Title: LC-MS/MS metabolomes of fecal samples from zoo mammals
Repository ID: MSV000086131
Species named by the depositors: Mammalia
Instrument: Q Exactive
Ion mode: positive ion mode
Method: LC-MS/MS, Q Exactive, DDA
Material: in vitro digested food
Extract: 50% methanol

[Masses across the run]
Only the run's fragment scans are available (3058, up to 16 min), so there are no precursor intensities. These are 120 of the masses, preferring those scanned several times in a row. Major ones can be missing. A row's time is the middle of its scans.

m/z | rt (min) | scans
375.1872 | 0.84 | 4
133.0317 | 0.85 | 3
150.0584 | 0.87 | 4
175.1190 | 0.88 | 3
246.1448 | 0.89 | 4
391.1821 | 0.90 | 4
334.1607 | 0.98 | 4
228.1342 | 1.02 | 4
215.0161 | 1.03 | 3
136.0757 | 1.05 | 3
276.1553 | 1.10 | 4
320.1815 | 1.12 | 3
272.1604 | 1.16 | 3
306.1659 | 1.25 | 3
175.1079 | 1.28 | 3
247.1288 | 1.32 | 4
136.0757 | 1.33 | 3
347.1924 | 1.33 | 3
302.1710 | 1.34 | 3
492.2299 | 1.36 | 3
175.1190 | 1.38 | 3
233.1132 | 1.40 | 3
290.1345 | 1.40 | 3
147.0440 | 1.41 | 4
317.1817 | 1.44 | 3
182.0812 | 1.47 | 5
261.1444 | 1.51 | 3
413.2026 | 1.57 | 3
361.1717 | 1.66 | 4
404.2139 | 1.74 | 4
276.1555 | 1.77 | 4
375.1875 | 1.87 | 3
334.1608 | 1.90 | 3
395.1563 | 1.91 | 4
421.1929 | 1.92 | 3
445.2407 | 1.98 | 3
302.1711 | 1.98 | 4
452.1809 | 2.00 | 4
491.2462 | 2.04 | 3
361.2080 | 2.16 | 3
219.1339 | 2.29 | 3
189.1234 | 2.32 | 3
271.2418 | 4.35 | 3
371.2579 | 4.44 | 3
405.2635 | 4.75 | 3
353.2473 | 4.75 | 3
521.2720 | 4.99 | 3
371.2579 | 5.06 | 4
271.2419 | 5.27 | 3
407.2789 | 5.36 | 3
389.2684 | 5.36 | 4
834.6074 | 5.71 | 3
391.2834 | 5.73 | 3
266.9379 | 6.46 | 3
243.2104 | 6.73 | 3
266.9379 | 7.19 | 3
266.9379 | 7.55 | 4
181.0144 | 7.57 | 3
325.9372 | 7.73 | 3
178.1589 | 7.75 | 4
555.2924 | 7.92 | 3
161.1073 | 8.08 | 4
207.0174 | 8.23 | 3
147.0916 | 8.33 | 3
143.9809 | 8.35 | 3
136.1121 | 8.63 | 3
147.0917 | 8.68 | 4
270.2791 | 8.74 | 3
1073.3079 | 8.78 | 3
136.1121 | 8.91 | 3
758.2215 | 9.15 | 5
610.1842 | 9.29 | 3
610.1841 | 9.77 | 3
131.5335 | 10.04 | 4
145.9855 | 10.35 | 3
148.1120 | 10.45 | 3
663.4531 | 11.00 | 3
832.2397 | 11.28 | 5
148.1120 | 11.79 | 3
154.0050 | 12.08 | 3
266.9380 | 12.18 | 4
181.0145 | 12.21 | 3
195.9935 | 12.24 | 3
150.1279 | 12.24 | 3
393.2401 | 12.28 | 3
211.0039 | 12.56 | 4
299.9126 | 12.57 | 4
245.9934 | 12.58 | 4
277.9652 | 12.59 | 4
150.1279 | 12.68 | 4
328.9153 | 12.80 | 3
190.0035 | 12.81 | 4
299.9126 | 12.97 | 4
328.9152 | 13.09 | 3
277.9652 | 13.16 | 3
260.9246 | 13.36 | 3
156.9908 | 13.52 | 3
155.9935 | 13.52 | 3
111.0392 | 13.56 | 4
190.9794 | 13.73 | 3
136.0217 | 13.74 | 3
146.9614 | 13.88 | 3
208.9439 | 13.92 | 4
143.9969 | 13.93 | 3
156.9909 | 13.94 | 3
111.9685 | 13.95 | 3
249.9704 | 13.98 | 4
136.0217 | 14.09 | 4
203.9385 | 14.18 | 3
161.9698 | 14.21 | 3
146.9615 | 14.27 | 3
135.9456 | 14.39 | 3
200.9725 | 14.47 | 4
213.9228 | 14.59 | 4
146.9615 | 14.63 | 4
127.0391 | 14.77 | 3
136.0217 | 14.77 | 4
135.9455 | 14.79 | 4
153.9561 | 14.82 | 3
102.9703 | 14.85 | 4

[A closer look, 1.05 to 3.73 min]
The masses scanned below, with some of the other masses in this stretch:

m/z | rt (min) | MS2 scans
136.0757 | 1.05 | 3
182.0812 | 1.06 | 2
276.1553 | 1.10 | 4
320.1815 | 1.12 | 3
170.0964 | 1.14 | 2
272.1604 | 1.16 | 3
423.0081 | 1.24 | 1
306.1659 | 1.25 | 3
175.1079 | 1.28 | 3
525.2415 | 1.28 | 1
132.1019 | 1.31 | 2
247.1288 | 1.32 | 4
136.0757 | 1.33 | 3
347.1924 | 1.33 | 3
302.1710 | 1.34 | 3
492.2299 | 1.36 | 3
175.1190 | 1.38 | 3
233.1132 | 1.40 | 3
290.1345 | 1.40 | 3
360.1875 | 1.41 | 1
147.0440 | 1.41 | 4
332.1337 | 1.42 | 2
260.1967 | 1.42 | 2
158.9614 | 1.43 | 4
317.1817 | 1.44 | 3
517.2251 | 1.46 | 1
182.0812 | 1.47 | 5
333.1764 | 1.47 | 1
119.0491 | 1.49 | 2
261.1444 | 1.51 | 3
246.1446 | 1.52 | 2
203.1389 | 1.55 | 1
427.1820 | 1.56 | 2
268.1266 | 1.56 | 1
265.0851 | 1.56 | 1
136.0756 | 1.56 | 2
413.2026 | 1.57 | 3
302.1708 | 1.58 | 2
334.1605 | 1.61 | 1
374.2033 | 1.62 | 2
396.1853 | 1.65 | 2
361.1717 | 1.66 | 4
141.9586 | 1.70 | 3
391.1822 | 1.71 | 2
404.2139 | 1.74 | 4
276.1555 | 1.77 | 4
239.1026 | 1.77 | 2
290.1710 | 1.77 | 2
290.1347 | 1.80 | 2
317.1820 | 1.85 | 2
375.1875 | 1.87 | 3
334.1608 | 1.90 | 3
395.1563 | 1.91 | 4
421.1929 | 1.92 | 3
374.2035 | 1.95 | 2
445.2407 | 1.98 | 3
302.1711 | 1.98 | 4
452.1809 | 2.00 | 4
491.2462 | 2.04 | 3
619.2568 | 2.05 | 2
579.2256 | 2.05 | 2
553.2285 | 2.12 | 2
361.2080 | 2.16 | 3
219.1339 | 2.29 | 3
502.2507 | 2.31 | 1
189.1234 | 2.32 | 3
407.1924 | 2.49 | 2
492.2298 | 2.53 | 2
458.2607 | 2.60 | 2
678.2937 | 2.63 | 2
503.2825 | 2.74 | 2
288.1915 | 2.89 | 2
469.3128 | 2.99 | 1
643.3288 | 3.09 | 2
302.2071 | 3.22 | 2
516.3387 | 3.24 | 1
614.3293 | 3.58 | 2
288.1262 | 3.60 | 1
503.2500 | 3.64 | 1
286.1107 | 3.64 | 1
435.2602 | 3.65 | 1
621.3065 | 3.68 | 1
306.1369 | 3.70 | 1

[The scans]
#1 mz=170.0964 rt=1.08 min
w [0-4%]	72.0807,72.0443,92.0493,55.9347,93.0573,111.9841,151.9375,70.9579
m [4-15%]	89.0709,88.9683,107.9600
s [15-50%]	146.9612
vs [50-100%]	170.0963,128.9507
Best ion formula, uncertain: C12H12N+.

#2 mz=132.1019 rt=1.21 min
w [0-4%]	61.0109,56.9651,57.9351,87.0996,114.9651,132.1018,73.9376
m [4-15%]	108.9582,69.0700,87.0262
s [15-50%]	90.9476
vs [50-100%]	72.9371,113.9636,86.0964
Likely formula C6H13NO2 ([M+H]+, ion C6H14NO2+). Much of the strong signal is not assigned to this ion.

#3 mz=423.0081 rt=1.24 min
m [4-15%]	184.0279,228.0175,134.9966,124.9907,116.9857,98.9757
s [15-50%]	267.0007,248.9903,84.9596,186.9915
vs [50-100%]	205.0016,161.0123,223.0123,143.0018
Likely metal adduct ion. Estimated probability 0.62.

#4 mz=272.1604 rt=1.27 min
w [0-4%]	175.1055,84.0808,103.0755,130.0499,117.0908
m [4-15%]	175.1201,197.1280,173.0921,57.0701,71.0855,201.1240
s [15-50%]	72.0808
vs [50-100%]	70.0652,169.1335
Likely Pro-Val-Gly, CC(C)C(NC(=O)C1CCCN1)C(=O)NCC(=O)O or a close isomer (C12H21N3O4, [M+H]+). Estimated probability 0.78. Likely class: Carboxylic acids and derivatives.
Assigned peaks:
- 57.0701 C4H9+
- 70.0652 C4H8N+
- 71.0855 C5H11+
- 72.0808 C4H10N+
- 169.1335 C9H17N2O+
- 173.0921 C7H13N2O3+ loss of C5H9NO
- 197.1280 C10H17N2O2+ loss of C2H5NO2
- 201.1240 C9H17N2O3+ loss of C3H5NO

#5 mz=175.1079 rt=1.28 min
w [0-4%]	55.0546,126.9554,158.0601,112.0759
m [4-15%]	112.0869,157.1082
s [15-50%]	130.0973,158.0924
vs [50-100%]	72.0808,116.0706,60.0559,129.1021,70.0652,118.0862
Tentatively Gly-Val, CC(C)C(NC(=O)CN)C(=O)O or a related isomer (C7H14N2O3, [M+H]+). Estimated probability 0.50. Likely class: Carboxylic acids and derivatives.
Assigned peaks:
- 70.0652 C4H8N+
- 72.0808 C4H10N+
- 116.0706 C5H10NO2+ loss of C2H5NO
- 118.0862 C5H12NO2+ loss of C2H3NO
- 129.1021 C6H13N2O+ loss of CH2O2

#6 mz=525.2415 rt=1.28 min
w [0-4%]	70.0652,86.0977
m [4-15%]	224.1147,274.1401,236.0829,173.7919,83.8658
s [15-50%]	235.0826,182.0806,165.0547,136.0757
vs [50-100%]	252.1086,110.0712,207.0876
Small ions: 136.0757 C8H10NO+, 110.0712 C5H8N3+. Often a marker: 136.0757 (tyrosine immonium), 110.0712 (histidine immonium); isomers are possible.

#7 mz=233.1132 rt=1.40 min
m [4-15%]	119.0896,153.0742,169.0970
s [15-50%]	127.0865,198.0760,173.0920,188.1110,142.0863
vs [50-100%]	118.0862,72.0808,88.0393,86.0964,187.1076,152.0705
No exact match. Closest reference: aspartylleucine, CC(C)CC(NC(=O)C(N)CC(=O)O)C(=O)O ([M+H]+ 247.1288), shifted by -14.0157 (-CH2). Ion C9H17N2O5+, neutral C9H16N2O5. Most simply one CH2 fewer (demethylated form or lower homolog), position undetermined. Treat the relationship as a lead only.
Assigned peaks:
- 72.0808 C4H10N+
- 86.0964 C5H12N+
- 88.0393 C3H6NO2+
- 118.0862 C5H12NO2+
- 127.0865 C6H11N2O+
- 142.0863 C7H12NO2+ loss of C2H5NO3
- 152.0705 C8H10NO2+
- 169.0970 C8H13N2O2+ loss of CH2O2 + H2O
- 173.0920 C7H13N2O3+ loss of C2H4O2
- 187.1076 C8H15N2O3+ loss of CH2O2
- 198.0760 C9H12NO4+ loss of H2O + NH3

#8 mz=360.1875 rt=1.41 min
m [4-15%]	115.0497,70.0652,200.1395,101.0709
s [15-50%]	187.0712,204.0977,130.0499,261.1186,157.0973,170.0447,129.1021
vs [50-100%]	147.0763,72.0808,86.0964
Likely formula C14H25N5O6 ([M+H]+, ion C14H26N5O6+). Estimated probability 1.00. Likely class: Polypeptides.
Possible structures for C14H25N5O6 [M+H]+ (probability):
- CC(C)C(N)C(=O)NCC(=O)NCC(=O)NC(CCC(N)=O)C(=O)O (in silico): 19%
- other: 81%
Assigned peaks:
- 70.0652 C4H8N+
- 72.0808 C4H10N+
- 86.0964 C5H12N+
- 101.0709 C4H9N2O+
- 115.0497 C4H7N2O2+
- 129.1021 C6H13N2O+
- 130.0499 C5H8NO3+
- 147.0763 C5H11N2O3+
- 157.0973 C7H13N2O2+
- 170.0447 C7H8NO4+
- 187.0712 C7H11N2O4+
- 200.1395 C9H18N3O2+
- 204.0977 C7H14N3O4+
- 261.1186 C9H17N4O5+ loss of C5H9NO

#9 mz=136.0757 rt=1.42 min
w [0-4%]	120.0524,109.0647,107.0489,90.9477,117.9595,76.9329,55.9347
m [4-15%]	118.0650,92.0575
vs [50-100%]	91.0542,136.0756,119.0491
Ion formula C8H10NO+; adduct and structure open. Possibly formed in the source. Estimated probability 1.00.
Assigned peaks:
- 91.0542 C7H7+ loss of CH3NO
- 118.0650 C8H8N+ loss of H2O
- 119.0491 C8H7O+ loss of NH3
- 136.0756 C8H10NO+ precursor

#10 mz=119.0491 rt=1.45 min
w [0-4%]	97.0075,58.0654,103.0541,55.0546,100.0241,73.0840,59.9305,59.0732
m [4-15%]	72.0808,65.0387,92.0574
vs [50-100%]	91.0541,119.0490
Ion formula C8H7O+; adduct and structure open. Possibly formed in the source. Estimated probability 0.99.
Assigned peaks:
- 65.0387 C5H5+ loss of C3H2O
- 91.0541 C7H7+ loss of CO
- 119.0490 C8H7O+ precursor

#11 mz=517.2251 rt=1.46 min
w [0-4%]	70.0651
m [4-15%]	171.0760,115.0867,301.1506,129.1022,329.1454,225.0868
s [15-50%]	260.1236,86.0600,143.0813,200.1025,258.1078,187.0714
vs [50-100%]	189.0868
Likely formula C20H32N6O10 ([M+H]+, ion C20H33N6O10+). Estimated probability 0.96.
Assigned peaks:
- 86.0600 C4H8NO+
- 115.0867 C5H11N2O+
- 129.1022 C6H13N2O+
- 143.0813 C6H11N2O2+
- 171.0760 C7H11N2O3+
- 187.0714 C7H11N2O4+
- 189.0868 C7H13N2O4+
- 200.1025 C8H14N3O3+
- 225.0868 C10H13N2O4+
- 258.1078 C10H16N3O5+
- 260.1236 C10H18N3O5+
- 301.1506 C12H21N4O5+
- 329.1454 C13H21N4O6+

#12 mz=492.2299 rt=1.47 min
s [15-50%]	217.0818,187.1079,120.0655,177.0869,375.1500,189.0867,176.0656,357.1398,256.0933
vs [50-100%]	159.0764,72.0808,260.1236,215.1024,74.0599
Likely formula C19H33N5O10 ([M+H]+, ion C19H34N5O10+). Estimated probability 0.95. Likely class: Polypeptides.
Possible structures for C19H33N5O10 [M+H]+ (probability):
- CC(C)C(N)C(=O)NC(CC(=O)O)C(=O)NC(C(=O)NCC(=O)NC(C(=O)O)C(C)O)C(C)O (in silico): 20%
- other: 80%
Assigned peaks:
- 72.0808 C4H10N+
- 74.0599 C3H8NO+
- 120.0655 C4H10NO3+
- 159.0764 C6H11N2O3+
- 176.0656 C5H10N3O4+
- 177.0869 C6H13N2O4+
- 187.1079 C8H15N2O3+
- 189.0867 C7H13N2O4+
- 215.1024 C9H15N2O4+
- 217.0818 C8H13N2O5+
- 256.0933 C10H14N3O5+
- 260.1236 C10H18N3O5+
- 357.1398 C14H21N4O7+
- 375.1500 C14H23N4O8+

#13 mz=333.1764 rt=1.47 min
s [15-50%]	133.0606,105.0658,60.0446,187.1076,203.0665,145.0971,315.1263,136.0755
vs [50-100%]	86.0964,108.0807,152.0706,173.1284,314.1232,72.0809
Likely formula C13H24N4O6 ([M+H]+, ion C13H25N4O6+). Estimated probability 0.97.
Assigned peaks:
- 60.0446 C2H6NO+
- 72.0809 C4H10N+
- 86.0964 C5H12N+
- 105.0658 C3H9N2O2+
- 108.0807 C7H10N+
- 133.0606 C4H9N2O3+
- 136.0755 C8H10NO+
- 145.0971 C6H13N2O2+
- 152.0706 C8H10NO2+
- 173.1284 C8H17N2O2+
- 187.1076 C8H15N2O3+
- 203.0665 C7H11N2O5+

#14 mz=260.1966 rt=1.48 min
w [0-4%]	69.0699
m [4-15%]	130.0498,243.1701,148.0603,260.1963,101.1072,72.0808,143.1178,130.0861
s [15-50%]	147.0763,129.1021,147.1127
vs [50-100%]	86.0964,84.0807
Likely formula C12H25N3O3 ([M+H]+, ion C12H26N3O3+). Estimated probability 0.98. Likely class: Carboxylic acids and derivatives.
Possible structures for C12H25N3O3 [M+H]+ (probability):
- isoleucyl-lysine, CCC(C)C(N)C(=O)NC(CCCCN)C(=O)O: 17%
- leucyllysine, CC(C)CC(N)C(=O)NC(CCCCN)C(=O)O: 10%
- H-Lys-Leu-OH, CC(C)CC(NC(=O)C(N)CCCCN)C(=O)O: 4%
- Lysyl-Isoleucine, CCC(C)C(NC(=O)C(N)CCCCN)C(=O)O: 4%
- other: 65%
Assigned peaks:
- 72.0808 C4H10N+
- 84.0807 C5H10N+
- 86.0964 C5H12N+
- 101.1072 C5H13N2+
- 129.1021 C6H13N2O+
- 130.0498 C5H8NO3+
- 130.0861 C6H12NO2+
- 143.1178 C7H15N2O+
- 147.0763 C5H11N2O3+
- 147.1127 C6H15N2O2+
- 243.1701 C12H23N2O3+ loss of NH3
- 260.1963 C12H26N3O3+ precursor

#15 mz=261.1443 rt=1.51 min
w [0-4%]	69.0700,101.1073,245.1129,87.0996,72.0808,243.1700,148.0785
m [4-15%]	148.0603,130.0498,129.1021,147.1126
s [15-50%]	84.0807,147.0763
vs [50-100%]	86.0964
[M+H]+ of Leu-Glu (C11H20N2O5); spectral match. CC(C)CC(N)C(=O)NC(CCC(=O)O)C(=O)O Regioisomers cannot be ruled out by MS2. (Organic acids and derivatives / Carboxylic acids and derivatives).
Assigned peaks:
- 69.0700 C5H9+
- 72.0808 C4H10N+
- 84.0807 C5H10N+
- 86.0964 C5H12N+
- 129.1021 C6H13N2O+
- 130.0498 C5H8NO3+
- 147.0763 C5H11N2O3+
- 147.1126 C6H15N2O2+
- 148.0603 C5H10NO4+

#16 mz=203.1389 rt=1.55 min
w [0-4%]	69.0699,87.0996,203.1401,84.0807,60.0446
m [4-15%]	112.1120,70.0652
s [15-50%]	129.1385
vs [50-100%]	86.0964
Ion formula C9H19N2O3+; adduct and structure open. Estimated probability 1.00. Likely class: Carboxylic acids and derivatives.
Assigned peaks:
- 70.0652 C4H8N+
- 86.0964 C5H12N+
- 112.1120 C7H14N+ loss of C2H5NO3
- 129.1385 C7H17N2+ loss of C2H2O3
- 203.1401 C9H19N2O3+ precursor

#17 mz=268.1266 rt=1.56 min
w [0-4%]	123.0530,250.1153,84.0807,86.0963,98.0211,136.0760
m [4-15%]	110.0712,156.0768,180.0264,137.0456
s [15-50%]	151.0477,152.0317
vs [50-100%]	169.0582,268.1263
Likely formula C10H19N3O4 ([M+Na]+, ion C10H19N3NaO4+). Estimated probability 0.99. Likely class: Carboxylic acids and derivatives.
Possible structures for C10H19N3O4 [M+Na]+ (probability):
- H-Val-Gln-OH, CC(C)C(N)C(=O)NC(CCC(N)=O)C(=O)O: 15%
- Glutaminyl-Valine, CC(C)C(NC(=O)C(N)CCC(N)=O)C(=O)O: 6%
- other: 79%
Assigned peaks:
- 110.0712 C5H8N3+
- 151.0477 C5H8N2NaO2+
- 152.0317 C5H7NNaO3+
- 156.0768 C6H10N3O2+
- 169.0582 C5H10N2NaO3+ loss of C5H9NO
- 180.0264 C6H7NNaO4+ loss of C4H12N2
- 268.1263 C10H19N3NaO4+ precursor

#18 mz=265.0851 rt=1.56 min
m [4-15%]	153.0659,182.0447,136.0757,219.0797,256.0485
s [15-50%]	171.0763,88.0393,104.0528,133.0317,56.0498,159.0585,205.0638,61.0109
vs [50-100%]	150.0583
Likely formula C9H16N2O5S ([M+H]+, ion C9H17N2O5S+). Estimated probability 1.00. Likely class: Carboxylic acids and derivatives.
Possible structures for C9H16N2O5S [M+H]+ (probability):
- Asp-Met, CSCCC(NC(=O)C(N)CC(=O)O)C(=O)O: 47%
- other: 53%
Assigned peaks:
- 56.0498 C3H6N+
- 61.0109 C2H5S+
- 88.0393 C3H6NO2+
- 104.0528 C4H10NS+
- 133.0317 C5H9O2S+
- 136.0757 C8H10NO+
- 150.0583 C5H12NO2S+
- 153.0659 C7H9N2O2+
- 159.0585 C6H11N2OS+
- 171.0763 C7H11N2O3+ loss of C2H6O2S
- 182.0447 C8H8NO4+
- 205.0638 C7H13N2O3S+ loss of C2H4O2
- 219.0797 C8H15N2O3S+ loss of CH2O2

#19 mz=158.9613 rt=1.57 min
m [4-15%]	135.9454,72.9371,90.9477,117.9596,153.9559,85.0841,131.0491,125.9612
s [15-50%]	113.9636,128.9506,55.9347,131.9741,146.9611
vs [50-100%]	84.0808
Likely salt cluster ion. Estimated probability 0.80.

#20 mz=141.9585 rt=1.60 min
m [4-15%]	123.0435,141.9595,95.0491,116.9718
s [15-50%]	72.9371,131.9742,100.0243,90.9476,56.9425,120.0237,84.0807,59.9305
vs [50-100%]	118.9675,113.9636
Likely inorganic or metal-containing ion. A better scan would help confirm this. Estimated probability 0.78.

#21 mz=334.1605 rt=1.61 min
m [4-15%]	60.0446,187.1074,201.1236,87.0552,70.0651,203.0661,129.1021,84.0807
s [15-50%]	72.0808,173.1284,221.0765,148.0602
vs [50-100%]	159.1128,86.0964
Likely formula C13H23N3O7 ([M+H]+, ion C13H24N3O7+). Estimated probability 0.97. Likely class: Polypeptides.
Possible structures for C13H23N3O7 [M+H]+ (probability):
- Ile-Ser-Asp, CCC(C)C(N)C(=O)NC(CO)C(=O)NC(CC(=O)O)C(=O)O: 4%
- Ile-Asp-Ser, CCC(C)C(N)C(=O)NC(CC(=O)O)C(=O)NC(CO)C(=O)O: 3%
- Leu-Ser-Asp, CC(C)CC(N)C(=O)NC(CO)C(=O)NC(CC(=O)O)C(=O)O: 3%
- other: 90%
Assigned peaks:
- 60.0446 C2H6NO+
- 70.0651 C4H8N+
- 72.0808 C4H10N+
- 84.0807 C5H10N+
- 86.0964 C5H12N+
- 87.0552 C3H7N2O+
- 129.1021 C6H13N2O+
- 148.0602 C5H10NO4+
- 159.1128 C7H15N2O2+
- 173.1284 C8H17N2O2+
- 187.1074 C8H15N2O3+
- 201.1236 C9H17N2O3+
- 203.0661 C7H11N2O5+
- 221.0765 C7H13N2O6+

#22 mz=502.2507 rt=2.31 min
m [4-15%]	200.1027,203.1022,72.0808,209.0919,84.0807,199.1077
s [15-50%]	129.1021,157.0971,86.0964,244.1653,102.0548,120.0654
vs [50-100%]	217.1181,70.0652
Best ion formula, uncertain: C21H36N5O9+. A better scan would help confirm this. Estimated probability 0.78.
Assigned peaks:
- 70.0652 C4H8N+
- 72.0808 C4H10N+
- 84.0807 C5H10N+
- 86.0964 C5H12N+
- 102.0548 C4H8NO2+
- 120.0654 C4H10NO3+
- 129.1021 C6H13N2O+
- 157.0971 C7H13N2O2+
- 199.1077 C9H15N2O3+
- 200.1027 C8H14N3O3+
- 203.1022 C8H15N2O4+
- 209.0919 C10H13N2O3+
- 217.1181 C9H17N2O4+
- 244.1653 C11H22N3O3+

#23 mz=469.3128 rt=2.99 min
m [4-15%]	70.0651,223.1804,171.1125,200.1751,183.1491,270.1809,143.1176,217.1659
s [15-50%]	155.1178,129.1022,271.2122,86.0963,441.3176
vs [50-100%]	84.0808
Likely formula C22H40N6O5 ([M+H]+, ion C22H41N6O5+). Estimated probability 0.89. Likely class: Carboxylic acids and derivatives.
Assigned peaks:
- 70.0651 C4H8N+
- 84.0808 C5H10N+
- 86.0963 C5H12N+
- 129.1022 C6H13N2O+
- 143.1176 C7H15N2O+
- 155.1178 C8H15N2O+
- 171.1125 C8H15N2O2+
- 183.1491 C10H19N2O+
- 200.1751 C10H22N3O+
- 217.1659 C9H21N4O2+
- 223.1804 C13H23N2O+
- 270.1809 C13H24N3O3+
- 271.2122 C13H27N4O2+
- 441.3176 C21H41N6O4+ loss of CO

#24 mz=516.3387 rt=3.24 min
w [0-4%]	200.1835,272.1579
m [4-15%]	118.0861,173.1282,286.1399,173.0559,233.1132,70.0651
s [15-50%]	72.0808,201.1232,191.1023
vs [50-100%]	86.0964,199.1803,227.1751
Best ion formula, uncertain: C24H46N5O7+. Estimated probability 0.54.
Assigned peaks:
- 70.0651 C4H8N+
- 72.0808 C4H10N+
- 86.0964 C5H12N+
- 118.0861 C5H12NO2+
- 173.0559 C6H9N2O4+
- 173.1282 C8H17N2O2+
- 191.1023 C7H15N2O4+
- 199.1803 C11H23N2O+
- 201.1232 C9H17N2O3+
- 227.1751 C12H23N2O2+
- 233.1132 C9H17N2O5+
- 286.1399 C12H20N3O5+

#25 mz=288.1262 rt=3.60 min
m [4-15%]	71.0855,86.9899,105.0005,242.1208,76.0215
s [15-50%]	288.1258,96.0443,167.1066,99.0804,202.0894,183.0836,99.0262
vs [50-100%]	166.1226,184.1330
Ion formula C13H22NO4S+; adduct and structure open. Estimated probability 0.95. Likely class: Carboxylic acids and derivatives.
Assigned peaks:
- 71.0855 C5H11+
- 76.0215 C2H6NS+
- 86.9899 C3H3OS+
- 96.0443 C5H6NO+
- 99.0262 C5H7S+
- 99.0804 C6H11O+
- 105.0005 C3H5O2S+
- 166.1226 C10H16NO+
- 167.1066 C10H15O2+
- 183.0836 C10H15OS+
- 184.1330 C10H18NO2+
- 202.0894 C9H16NO2S+ loss of C4H6O2
- 242.1208 C12H20NO2S+ loss of CH2O2
- 288.1258 C13H22NO4S+ precursor

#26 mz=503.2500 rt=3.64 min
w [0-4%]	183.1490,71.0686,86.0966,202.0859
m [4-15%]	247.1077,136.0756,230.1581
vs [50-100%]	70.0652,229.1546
Ion formula C25H35N4O7+; adduct and structure open. Estimated probability 1.00. Likely class: Polypeptides.
Assigned peaks:
- 70.0652 C4H8N+
- 136.0756 C8H10NO+
- 229.1546 C11H21N2O3+
- 247.1077 C13H15N2O3+

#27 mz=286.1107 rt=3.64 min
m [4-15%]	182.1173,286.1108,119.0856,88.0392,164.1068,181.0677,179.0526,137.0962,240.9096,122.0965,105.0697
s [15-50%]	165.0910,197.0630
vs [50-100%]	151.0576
Likely formula C13H19NO4S ([M+H]+, ion C13H20NO4S+). Estimated probability 0.71.
Assigned peaks:
- 88.0392 C3H6NO2+
- 105.0697 C8H9+
- 119.0856 C9H11+
- 122.0965 C8H12N+
- 137.0962 C9H13O+
- 151.0576 C9H11S+
- 164.1068 C10H14NO+
- 165.0910 C10H13O2+
- 179.0526 C10H11OS+
- 181.0677 C10H13OS+
- 182.1173 C10H16NO2+
- 197.0630 C10H13O2S+ loss of C3H7NO2
- 286.1108 C13H20NO4S+ precursor

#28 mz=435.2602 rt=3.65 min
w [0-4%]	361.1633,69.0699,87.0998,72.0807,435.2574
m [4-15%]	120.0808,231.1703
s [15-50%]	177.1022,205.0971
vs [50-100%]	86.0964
Likely formula C22H34N4O5 ([M+H]+, ion C22H35N4O5+). Estimated probability 1.00. Likely class: Polypeptides.
Assigned peaks:
- 86.0964 C5H12N+
- 120.0808 C8H10N+
- 177.1022 C10H13N2O+
- 205.0971 C11H13N2O2+
- 231.1703 C11H23N2O3+
- 435.2574 C22H35N4O5+ precursor

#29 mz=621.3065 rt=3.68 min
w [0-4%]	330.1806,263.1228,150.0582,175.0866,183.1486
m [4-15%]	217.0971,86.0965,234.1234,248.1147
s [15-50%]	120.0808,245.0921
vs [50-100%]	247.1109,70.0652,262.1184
Ion formula C29H45N6O7S+; adduct and structure open. Estimated probability 0.98. Likely class: Polypeptides.
Assigned peaks:
- 70.0652 C4H8N+
- 86.0965 C5H12N+
- 120.0808 C8H10N+
- 217.0971 C12H13N2O2+
- 234.1234 C12H16N3O2+
- 262.1184 C13H16N3O3+

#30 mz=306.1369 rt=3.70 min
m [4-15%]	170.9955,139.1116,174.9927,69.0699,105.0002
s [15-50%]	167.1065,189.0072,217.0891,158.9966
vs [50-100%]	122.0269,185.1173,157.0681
Likely formula C13H23NO5S ([M+H]+, ion C13H24NO5S+). Estimated probability 0.96. Likely class: Carboxylic acids and derivatives.
Possible structures for C13H23NO5S [M+H]+ (probability):
- CCCCCC(=O)CC(CC(=O)O)SCC(N)C(=O)O (in silico): 17%
- other: 83%
Assigned peaks:
- 69.0699 C5H9+
- 105.0002 C3H5O2S+
- 122.0269 C3H8NO2S+
- 139.1116 C9H15O+
- 157.0681 C8H13OS+
- 167.1065 C10H15O2+
- 185.1173 C10H17O3+
- 217.0891 C10H17O3S+ loss of C3H7NO2

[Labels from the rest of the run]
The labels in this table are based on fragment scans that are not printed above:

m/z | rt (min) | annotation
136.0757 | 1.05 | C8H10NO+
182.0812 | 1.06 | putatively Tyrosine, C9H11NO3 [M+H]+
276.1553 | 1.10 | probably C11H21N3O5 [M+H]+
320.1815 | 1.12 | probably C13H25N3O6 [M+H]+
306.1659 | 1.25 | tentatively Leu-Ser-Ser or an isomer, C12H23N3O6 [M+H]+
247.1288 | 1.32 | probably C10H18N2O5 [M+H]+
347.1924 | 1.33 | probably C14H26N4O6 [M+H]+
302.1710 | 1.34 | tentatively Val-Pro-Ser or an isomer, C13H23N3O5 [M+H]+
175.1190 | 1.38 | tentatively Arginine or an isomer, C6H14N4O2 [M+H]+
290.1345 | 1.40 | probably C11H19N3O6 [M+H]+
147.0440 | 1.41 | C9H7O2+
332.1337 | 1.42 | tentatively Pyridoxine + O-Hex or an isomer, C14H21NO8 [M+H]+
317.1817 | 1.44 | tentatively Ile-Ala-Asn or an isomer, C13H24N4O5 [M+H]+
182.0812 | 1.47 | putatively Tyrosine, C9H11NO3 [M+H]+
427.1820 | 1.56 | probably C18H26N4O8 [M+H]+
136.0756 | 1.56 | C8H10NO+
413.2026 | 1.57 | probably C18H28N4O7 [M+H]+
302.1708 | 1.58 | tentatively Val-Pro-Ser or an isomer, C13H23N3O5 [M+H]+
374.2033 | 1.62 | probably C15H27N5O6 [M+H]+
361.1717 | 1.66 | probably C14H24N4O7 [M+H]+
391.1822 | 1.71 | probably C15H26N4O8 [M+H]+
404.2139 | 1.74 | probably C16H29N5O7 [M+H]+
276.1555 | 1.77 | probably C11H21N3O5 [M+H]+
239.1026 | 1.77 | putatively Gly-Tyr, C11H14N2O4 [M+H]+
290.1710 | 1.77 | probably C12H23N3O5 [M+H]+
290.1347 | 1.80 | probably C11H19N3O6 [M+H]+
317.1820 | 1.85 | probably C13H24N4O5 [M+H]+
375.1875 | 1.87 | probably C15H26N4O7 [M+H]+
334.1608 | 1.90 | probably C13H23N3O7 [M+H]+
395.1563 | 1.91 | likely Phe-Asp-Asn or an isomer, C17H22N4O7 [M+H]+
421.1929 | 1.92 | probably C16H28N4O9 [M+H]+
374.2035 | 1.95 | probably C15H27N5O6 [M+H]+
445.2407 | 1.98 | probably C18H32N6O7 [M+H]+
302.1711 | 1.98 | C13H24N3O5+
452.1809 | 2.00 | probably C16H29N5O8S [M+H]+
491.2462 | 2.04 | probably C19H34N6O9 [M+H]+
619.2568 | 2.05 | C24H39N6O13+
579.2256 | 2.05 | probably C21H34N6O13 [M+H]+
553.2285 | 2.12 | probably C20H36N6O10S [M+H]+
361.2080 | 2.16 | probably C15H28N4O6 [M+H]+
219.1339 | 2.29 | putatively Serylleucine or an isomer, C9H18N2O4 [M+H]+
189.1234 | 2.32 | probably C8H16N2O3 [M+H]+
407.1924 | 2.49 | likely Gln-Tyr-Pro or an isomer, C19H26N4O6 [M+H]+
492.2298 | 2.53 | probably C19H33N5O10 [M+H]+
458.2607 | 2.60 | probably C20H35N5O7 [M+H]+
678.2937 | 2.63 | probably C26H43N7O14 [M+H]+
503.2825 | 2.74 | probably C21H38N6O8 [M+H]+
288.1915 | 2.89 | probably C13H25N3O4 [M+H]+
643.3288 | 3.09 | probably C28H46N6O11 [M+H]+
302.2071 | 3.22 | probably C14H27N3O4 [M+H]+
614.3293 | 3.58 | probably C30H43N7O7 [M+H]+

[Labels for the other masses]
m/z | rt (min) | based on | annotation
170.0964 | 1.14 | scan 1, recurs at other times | tentatively C12H12N+ (perhaps background, or a peak's tail)
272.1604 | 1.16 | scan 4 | likely Pro-Val-Gly or an isomer, C12H21N3O4 [M+H]+
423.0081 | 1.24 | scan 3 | probably a metal adduct ion
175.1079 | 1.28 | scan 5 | tentatively Gly-Val or an isomer, C7H14N2O3 [M+H]+
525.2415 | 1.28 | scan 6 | unknown
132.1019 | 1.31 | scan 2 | probably C6H13NO2 [M+H]+ (the spectrum may be mixed)
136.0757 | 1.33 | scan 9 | C8H10NO+
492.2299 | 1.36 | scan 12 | probably C19H33N5O10 [M+H]+
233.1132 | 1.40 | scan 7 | probably C9H16N2O5 [M+H]+
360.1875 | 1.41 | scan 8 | probably C14H25N5O6 [M+H]+
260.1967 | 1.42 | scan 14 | probably C12H25N3O3 [M+H]+
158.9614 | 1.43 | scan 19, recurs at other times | probably a salt cluster ion (perhaps background, or a peak's tail)
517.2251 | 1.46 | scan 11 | probably C20H32N6O10 [M+H]+
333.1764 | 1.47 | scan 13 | probably C13H24N4O6 [M+H]+
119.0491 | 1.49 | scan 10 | C8H7O+
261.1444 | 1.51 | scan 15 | putatively Leu-Glu or an isomer, C11H20N2O5 [M+H]+
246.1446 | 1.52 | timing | probably [M+H]+ of the molecule that gives 268.1266 (C10H19N3O4)
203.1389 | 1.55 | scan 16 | C9H19N2O3+
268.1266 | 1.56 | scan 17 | probably C10H19N3O4 [M+Na]+
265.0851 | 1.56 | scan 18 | probably C9H16N2O5S [M+H]+
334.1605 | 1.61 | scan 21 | probably C13H23N3O7 [M+H]+
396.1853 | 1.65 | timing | probably [M+Na]+ of the molecule that gives 374.2033 (C15H27N5O6)
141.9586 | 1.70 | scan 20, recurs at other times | probably an inorganic or metal-containing ion (perhaps background, or a peak's tail)
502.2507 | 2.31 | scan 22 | tentatively C21H36N5O9+
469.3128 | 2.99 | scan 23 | probably C22H40N6O5 [M+H]+
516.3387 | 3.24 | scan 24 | tentatively C24H46N5O7+
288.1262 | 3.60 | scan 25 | C13H22NO4S+
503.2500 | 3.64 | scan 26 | C25H35N4O7+
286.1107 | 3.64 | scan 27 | probably C13H19NO4S [M+H]+
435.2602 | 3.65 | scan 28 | probably C22H34N4O5 [M+H]+
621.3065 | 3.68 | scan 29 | C29H45N6O7S+
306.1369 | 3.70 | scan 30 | probably C13H23NO5S [M+H]+

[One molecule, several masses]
- At 1.56 min, 2 masses probably come from one molecule, C10H19N3O4: 268.1266 [M+Na]+ and 246.1446 [M+H]+.
- At 1.62 min, 2 masses probably come from one molecule, C15H27N5O6: 374.2033 [M+H]+ and 396.1853 [M+Na]+.